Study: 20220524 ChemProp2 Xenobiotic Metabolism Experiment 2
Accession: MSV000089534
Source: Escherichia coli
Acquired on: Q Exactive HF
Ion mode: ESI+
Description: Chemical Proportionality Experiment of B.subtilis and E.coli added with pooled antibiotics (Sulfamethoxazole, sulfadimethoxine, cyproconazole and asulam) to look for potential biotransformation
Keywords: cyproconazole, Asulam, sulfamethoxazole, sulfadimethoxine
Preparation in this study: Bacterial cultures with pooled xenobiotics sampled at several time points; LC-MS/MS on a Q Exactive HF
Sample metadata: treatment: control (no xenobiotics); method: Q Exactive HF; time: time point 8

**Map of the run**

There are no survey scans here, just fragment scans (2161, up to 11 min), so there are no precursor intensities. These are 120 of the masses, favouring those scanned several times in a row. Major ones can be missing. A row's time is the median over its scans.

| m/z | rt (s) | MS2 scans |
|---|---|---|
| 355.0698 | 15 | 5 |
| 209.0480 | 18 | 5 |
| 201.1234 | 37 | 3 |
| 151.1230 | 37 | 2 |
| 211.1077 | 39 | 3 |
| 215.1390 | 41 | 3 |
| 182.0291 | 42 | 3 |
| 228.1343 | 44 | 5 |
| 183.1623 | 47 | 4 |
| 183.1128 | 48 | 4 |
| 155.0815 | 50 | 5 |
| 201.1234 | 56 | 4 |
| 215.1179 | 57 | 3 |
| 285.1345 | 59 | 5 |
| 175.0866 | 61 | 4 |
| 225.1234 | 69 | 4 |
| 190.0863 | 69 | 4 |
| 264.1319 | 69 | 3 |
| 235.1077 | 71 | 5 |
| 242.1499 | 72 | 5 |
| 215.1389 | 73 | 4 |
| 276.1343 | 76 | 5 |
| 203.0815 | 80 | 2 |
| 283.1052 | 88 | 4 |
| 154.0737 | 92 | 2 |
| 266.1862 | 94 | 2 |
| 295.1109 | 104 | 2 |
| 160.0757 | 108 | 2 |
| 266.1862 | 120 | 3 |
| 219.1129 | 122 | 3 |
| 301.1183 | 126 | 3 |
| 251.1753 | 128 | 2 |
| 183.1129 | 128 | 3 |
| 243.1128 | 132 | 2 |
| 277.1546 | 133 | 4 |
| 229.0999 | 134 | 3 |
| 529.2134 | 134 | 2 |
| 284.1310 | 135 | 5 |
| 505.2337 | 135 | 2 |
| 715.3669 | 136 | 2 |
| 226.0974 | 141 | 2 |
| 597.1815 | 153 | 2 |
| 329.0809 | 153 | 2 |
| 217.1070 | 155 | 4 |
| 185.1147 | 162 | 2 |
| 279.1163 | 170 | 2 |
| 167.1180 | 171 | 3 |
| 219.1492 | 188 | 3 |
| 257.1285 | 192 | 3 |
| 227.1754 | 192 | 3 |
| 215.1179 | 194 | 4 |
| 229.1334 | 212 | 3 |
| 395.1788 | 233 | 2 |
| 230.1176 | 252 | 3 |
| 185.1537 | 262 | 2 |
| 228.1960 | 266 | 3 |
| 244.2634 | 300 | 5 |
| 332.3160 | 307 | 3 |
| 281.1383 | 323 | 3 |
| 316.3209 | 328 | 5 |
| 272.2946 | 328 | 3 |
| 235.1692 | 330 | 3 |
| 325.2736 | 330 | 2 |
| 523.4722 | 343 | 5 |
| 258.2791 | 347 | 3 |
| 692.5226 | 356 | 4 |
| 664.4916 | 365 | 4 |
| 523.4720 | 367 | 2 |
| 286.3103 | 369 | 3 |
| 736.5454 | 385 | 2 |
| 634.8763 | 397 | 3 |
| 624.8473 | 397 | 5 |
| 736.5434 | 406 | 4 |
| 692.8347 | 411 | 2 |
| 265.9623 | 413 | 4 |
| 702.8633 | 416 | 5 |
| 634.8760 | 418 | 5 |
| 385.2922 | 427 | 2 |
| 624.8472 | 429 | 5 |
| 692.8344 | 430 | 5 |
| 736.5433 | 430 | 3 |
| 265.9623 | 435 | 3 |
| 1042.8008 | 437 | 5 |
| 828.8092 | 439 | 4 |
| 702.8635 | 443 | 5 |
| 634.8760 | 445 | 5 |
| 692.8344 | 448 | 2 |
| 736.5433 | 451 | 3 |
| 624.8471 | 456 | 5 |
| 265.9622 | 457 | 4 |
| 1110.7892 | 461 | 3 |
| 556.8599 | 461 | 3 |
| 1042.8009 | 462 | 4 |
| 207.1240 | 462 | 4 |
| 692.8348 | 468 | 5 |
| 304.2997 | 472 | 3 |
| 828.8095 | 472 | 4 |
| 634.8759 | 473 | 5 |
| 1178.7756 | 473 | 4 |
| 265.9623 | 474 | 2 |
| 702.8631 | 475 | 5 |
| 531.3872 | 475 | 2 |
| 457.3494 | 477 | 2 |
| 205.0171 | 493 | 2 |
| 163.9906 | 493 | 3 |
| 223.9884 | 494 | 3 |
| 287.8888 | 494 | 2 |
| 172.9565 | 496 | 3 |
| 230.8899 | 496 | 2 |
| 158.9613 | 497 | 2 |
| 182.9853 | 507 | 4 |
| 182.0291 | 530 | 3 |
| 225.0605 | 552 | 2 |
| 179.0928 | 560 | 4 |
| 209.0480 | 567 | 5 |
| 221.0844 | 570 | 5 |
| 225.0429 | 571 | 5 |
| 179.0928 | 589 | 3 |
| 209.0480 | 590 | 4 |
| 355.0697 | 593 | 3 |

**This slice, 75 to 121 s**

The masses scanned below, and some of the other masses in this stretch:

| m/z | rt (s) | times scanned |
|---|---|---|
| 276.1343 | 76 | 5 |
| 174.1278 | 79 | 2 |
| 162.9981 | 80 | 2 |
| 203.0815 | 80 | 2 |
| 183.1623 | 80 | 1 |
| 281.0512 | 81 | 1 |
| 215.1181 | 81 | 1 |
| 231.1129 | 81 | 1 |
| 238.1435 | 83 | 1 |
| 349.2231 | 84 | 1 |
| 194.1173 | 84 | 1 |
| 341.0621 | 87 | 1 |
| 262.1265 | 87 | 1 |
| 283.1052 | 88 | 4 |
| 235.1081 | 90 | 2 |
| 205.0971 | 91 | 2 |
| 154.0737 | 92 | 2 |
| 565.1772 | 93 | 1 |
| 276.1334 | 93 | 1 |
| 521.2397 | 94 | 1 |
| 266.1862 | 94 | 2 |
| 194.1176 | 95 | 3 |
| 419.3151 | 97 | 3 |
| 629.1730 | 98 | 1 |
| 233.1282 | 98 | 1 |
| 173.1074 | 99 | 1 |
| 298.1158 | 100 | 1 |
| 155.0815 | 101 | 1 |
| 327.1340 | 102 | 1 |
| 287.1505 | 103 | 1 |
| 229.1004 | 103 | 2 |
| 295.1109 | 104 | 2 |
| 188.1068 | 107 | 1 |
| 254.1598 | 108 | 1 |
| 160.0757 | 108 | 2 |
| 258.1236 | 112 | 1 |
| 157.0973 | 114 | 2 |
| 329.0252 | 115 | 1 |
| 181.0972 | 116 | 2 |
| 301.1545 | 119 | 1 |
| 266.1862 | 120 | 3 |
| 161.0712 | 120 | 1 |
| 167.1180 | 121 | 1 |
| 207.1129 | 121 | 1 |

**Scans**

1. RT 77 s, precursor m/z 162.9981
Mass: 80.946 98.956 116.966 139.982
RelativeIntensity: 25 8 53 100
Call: Likely inorganic or metal-containing ion. Confidence 0.80.

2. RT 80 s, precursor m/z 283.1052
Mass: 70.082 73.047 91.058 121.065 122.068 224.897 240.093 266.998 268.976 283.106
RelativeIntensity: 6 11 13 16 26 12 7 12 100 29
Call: The ion is C14H16N2NaO3+. Another ion of the same compound would help confirm this. Some main peaks are unassigned, so the spectrum may be mixed.

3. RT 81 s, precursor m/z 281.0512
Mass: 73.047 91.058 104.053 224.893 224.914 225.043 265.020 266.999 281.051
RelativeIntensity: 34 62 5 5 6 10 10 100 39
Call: Likely siloxane background ion. Confidence 0.95.

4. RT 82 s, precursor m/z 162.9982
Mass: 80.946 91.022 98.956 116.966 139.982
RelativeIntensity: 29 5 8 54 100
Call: Likely inorganic or metal-containing ion. Confidence 0.80.

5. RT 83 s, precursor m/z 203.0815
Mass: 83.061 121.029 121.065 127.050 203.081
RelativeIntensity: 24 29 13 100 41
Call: The ion is C11H11N2O2+. May be an in-source fragment. Confidence 0.99.
Peaks:
- 83.061 = C4H7N2+
- 121.029 = C7H5O2+ loss of C4H6N2
- 121.065 = C8H9O+ loss of C3H2N2O
- 127.050 = C5H7N2O2+ loss of C6H4
- 203.081 = C11H11N2O2+ (precursor)

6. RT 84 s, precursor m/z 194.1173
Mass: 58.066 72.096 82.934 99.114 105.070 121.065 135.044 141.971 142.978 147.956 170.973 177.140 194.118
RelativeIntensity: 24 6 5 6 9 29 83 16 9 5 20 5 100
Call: Ion C11H16NO2+, likely [M+H]+ of C11H15NO2; structure open. This scan alone may not settle the call. Confidence 0.90.
Peaks:
- 58.066 = C3H8N+
- 105.070 = C8H9+ loss of C3H7NO2
- 121.065 = C8H9O+ loss of C3H7NO
- 135.044 = C8H7O2+ loss of C3H9N
- 194.118 = C11H16NO2+ (precursor)
Candidates for C11H15NO2 [M+H]+, with the chance of each:
- 3,4-Methylenedioxy-N-methylamphetamine (MDMA), CNC(C)Cc1ccc2c(c1)OCO2 (14%)
- something else (86%)

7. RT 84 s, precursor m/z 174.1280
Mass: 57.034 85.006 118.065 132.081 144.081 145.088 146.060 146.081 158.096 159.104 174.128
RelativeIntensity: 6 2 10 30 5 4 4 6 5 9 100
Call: [M+H]+ of C12H15N, probably 2,2,4-Trimethyl-1,2-dihydroquinoline, CC1=CC(C)(C)Nc2ccccc21. Confidence 0.77.
Peaks:
- 118.065 = C8H8N+ loss of C4H8
- 132.081 = C9H10N+ loss of C3H6
- 144.081 = C10H10N+ loss of C2H6
- 145.088 = C10H11N+•
- 158.096 = C11H12N+ loss of CH4
- 159.104 = C11H13N+•
- 174.128 = C12H16N+ (precursor)
Candidates for C12H15N [M+H]+, with the chance of each:
- 2,2,4-Trimethyl-1,2-dihydroquinoline, CC1=CC(C)(C)Nc2ccccc21 (77%)
- something else (23%)

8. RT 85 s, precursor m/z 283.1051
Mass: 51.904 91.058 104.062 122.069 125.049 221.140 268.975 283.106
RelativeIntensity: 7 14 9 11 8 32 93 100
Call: The ion is C14H16N2NaO3+. Another ion of the same compound would help confirm this. Some main peaks are unassigned, so the spectrum may be mixed.

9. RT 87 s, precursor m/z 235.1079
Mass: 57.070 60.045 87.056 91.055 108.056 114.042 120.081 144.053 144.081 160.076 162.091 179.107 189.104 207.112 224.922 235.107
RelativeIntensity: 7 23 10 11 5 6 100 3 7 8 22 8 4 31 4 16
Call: [M+H]+ of C12H14N2O3; a weak lead is CYCLO(-PHE-SER), O=C1NC(Cc2ccccc2)C(=O)NC1CO or something close to it. Confidence 0.61. Likely class: Carboxylic acids and derivatives.
Peaks:
- 57.070 = C4H9+
- 60.045 = C2H6NO+
- 87.056 = C3H7N2O+
- 91.055 = C7H7+
- 120.081 = C8H10N+
- 144.081 = C10H10N+ loss of C2H5NO3
- 160.076 = C10H10NO+ loss of C2H5NO2
- 162.091 = C10H12NO+ loss of C2H3NO2
- 179.107 = C11H15O2+ loss of CN2O
- 207.112 = C11H15N2O2+ loss of CO
- 235.107 = C12H15N2O3+ (precursor)

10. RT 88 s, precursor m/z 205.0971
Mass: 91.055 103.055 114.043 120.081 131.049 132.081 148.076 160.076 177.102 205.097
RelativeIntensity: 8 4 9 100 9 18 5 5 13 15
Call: [M+H]+ of C11H12N2O2; a weak lead is O=C1CNC(=O)C(Cc2ccccc2)N1 or something close to it. Confidence 0.58. Likely class: Carboxylic acids and derivatives.
Peaks:
- 91.055 = C7H7+
- 120.081 = C8H10N+ loss of C3H3NO2
- 131.049 = C9H7O+ loss of C2H6N2O
- 132.081 = C9H10N+ loss of C2H3NO2
- 148.076 = C9H10NO+ loss of C2H3NO
- 160.076 = C10H10NO+ loss of CH3NO
- 177.102 = C10H13N2O+ loss of CO
- 205.097 = C11H13N2O2+ (precursor)

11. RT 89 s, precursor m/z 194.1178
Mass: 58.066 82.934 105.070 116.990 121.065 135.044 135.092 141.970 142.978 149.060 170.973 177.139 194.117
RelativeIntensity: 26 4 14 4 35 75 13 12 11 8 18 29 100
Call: Ion C11H16NO2+, likely [M+H]+ of C11H15NO2; structure open. Confidence 0.70.
Peaks:
- 58.066 = C3H8N+
- 105.070 = C8H9+ loss of C3H7NO2
- 121.065 = C8H9O+ loss of C3H7NO
- 135.044 = C8H7O2+ loss of C3H9N
- 149.060 = C9H9O2+ loss of C2H7N
- 194.117 = C11H16NO2+ (precursor)

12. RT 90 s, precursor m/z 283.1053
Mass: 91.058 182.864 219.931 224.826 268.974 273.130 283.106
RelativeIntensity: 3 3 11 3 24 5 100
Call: The ion is C14H16N2NaO3+. Another ion of the same compound would help confirm this.

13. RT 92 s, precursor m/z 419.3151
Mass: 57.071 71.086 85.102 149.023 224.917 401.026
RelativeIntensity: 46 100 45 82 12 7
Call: Ion C26H43O4+, likely [M+H]+ of C26H42O4; structure open. Confidence 0.98. Likely class: Benzene and substituted derivatives.
Peaks:
- 57.071 = C4H9+
- 71.086 = C5H11+
- 85.102 = C6H13+
- 149.023 = C8H5O3+

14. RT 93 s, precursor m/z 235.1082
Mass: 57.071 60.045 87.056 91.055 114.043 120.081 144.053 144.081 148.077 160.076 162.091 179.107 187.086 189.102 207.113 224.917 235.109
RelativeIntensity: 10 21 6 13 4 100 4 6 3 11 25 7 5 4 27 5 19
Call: [M+H]+ of C12H14N2O3; a weak lead is CYCLO(-PHE-SER), O=C1NC(Cc2ccccc2)C(=O)NC1CO or something close to it. Confidence 0.61. Likely class: Carboxylic acids and derivatives.
Peaks:
- 57.071 = C4H9+
- 60.045 = C2H6NO+
- 87.056 = C3H7N2O+
- 91.055 = C7H7+
- 120.081 = C8H10N+
- 144.081 = C10H10N+ loss of C2H5NO3
- 160.076 = C10H10NO+ loss of C2H5NO2
- 162.091 = C10H12NO+ loss of C2H3NO2
- 179.107 = C11H15O2+ loss of CN2O
- 187.086 = C11H11N2O+ loss of CH4O2
- 189.102 = C11H13N2O+ loss of CH2O2
- 207.113 = C11H15N2O2+ loss of CO
- 235.109 = C12H15N2O3+ (precursor)

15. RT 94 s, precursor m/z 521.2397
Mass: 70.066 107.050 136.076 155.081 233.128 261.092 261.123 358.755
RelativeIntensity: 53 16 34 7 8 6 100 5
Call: The ion is C28H33N4O6+. Confidence 1.00. Likely class: Carboxylic acids and derivatives.
Peaks:
- 70.066 = C4H8N+
- 107.050 = C7H7O+
- 136.076 = C8H10NO+
- 155.081 = C7H11N2O2+
- 233.128 = C13H17N2O2+
- 261.123 = C14H17N2O3+

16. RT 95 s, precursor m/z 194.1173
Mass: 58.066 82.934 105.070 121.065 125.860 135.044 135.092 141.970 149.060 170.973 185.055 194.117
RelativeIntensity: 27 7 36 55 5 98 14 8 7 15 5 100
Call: Ion C11H16NO2+, likely [M+H]+ of C11H15NO2; structure open. Confidence 0.71.
Peaks:
- 58.066 = C3H8N+
- 105.070 = C8H9+ loss of C3H7NO2
- 121.065 = C8H9O+ loss of C3H7NO
- 135.044 = C8H7O2+ loss of C3H9N
- 149.060 = C9H9O2+ loss of C2H7N
- 194.117 = C11H16NO2+ (precursor)

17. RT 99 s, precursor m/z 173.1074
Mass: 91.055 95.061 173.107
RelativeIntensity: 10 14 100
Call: The ion is C11H13N2+. Confidence 1.00.
Peaks:
- 91.055 = C7H7+ loss of C4H6N2
- 95.061 = C5H7N2+ loss of C6H6
- 173.107 = C11H13N2+ (precursor)

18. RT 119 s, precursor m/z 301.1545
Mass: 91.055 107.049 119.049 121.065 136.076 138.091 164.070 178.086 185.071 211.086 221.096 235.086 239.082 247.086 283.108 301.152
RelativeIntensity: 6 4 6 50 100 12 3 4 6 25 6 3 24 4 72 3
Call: Ion C17H21N2O3+, likely [M+H]+ of C17H20N2O3; structure open. Confidence 1.00. Likely class: Carboxylic acids and derivatives.
Peaks:
- 91.055 = C7H7+
- 119.049 = C8H7O+
- 121.065 = C8H9O+
- 136.076 = C8H10NO+
- 138.091 = C8H12NO+
- 178.086 = C10H12NO2+
- 185.071 = C11H9N2O+
- 211.086 = C13H11N2O+ loss of C4H10O2
- 221.096 = C16H13O+
- 239.082 = C14H11N2O2+
- 301.152 = C17H21N2O3+ (precursor)
Candidates for C17H20N2O3 [M+H]+, with the chance of each:
- NC(Cc1ccc(O)cc1)C(=O)NCCc1ccc(O)cc1 (in silico) (22%)
- something else (78%)

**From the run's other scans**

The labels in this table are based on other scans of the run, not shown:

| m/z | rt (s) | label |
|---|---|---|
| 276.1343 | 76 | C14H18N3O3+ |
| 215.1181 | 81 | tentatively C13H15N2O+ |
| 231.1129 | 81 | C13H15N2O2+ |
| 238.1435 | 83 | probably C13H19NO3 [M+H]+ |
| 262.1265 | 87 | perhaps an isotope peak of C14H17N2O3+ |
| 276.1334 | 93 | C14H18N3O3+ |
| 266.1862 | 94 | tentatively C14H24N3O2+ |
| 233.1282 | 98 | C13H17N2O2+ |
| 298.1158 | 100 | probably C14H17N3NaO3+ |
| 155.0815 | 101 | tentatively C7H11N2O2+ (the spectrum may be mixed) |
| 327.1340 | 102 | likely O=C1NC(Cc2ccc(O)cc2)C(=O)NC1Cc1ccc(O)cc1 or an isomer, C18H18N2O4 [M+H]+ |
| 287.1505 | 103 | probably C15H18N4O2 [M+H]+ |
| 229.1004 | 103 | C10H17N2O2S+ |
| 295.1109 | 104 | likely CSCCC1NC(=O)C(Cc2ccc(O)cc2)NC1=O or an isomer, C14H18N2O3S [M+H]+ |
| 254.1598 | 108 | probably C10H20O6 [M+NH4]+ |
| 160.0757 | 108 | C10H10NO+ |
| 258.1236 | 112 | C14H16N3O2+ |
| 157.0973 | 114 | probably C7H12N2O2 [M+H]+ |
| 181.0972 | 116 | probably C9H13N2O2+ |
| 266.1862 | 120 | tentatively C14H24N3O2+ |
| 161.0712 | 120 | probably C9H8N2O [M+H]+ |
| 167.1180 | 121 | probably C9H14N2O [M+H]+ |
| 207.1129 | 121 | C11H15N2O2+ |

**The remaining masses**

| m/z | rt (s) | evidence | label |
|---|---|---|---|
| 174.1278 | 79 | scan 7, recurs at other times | likely 2,2,4-Trimethyl-1,2-dihydroquinoline, C12H15N [M+H]+, usually a lab contaminant (perhaps background, or a peak's tail) |
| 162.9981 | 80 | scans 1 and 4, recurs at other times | probably an inorganic or metal-containing ion (perhaps background, or a peak's tail) |
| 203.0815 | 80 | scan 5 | C11H11N2O2+ |
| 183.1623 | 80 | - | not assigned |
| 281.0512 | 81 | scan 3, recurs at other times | probably a siloxane background ion (perhaps background, or a peak's tail) |
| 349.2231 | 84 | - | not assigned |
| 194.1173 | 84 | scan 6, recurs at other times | probably C11H15NO2 [M+H]+ (perhaps background, or a peak's tail) |
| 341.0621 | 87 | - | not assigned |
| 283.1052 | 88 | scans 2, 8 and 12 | probably C14H16N2NaO3+ (the spectrum may be mixed) |
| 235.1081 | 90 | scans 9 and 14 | tentatively CYCLO(-PHE-SER) or an isomer, C12H14N2O3 [M+H]+ |
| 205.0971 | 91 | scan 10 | tentatively O=C1CNC(=O)C(Cc2ccccc2)N1 or an isomer, C11H12N2O2 [M+H]+ |
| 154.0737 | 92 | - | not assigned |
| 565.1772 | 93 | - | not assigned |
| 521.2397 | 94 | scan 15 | C28H33N4O6+ |
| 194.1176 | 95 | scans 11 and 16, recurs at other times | probably C11H15NO2 [M+H]+ (perhaps background, or a peak's tail) |
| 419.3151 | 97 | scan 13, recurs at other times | probably C26H42O4 [M+H]+ (perhaps background, or a peak's tail) |
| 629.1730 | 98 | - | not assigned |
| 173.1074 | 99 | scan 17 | C11H13N2+ |
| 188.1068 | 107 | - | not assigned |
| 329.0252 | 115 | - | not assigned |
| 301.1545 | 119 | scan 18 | probably C17H20N2O3 [M+H]+ |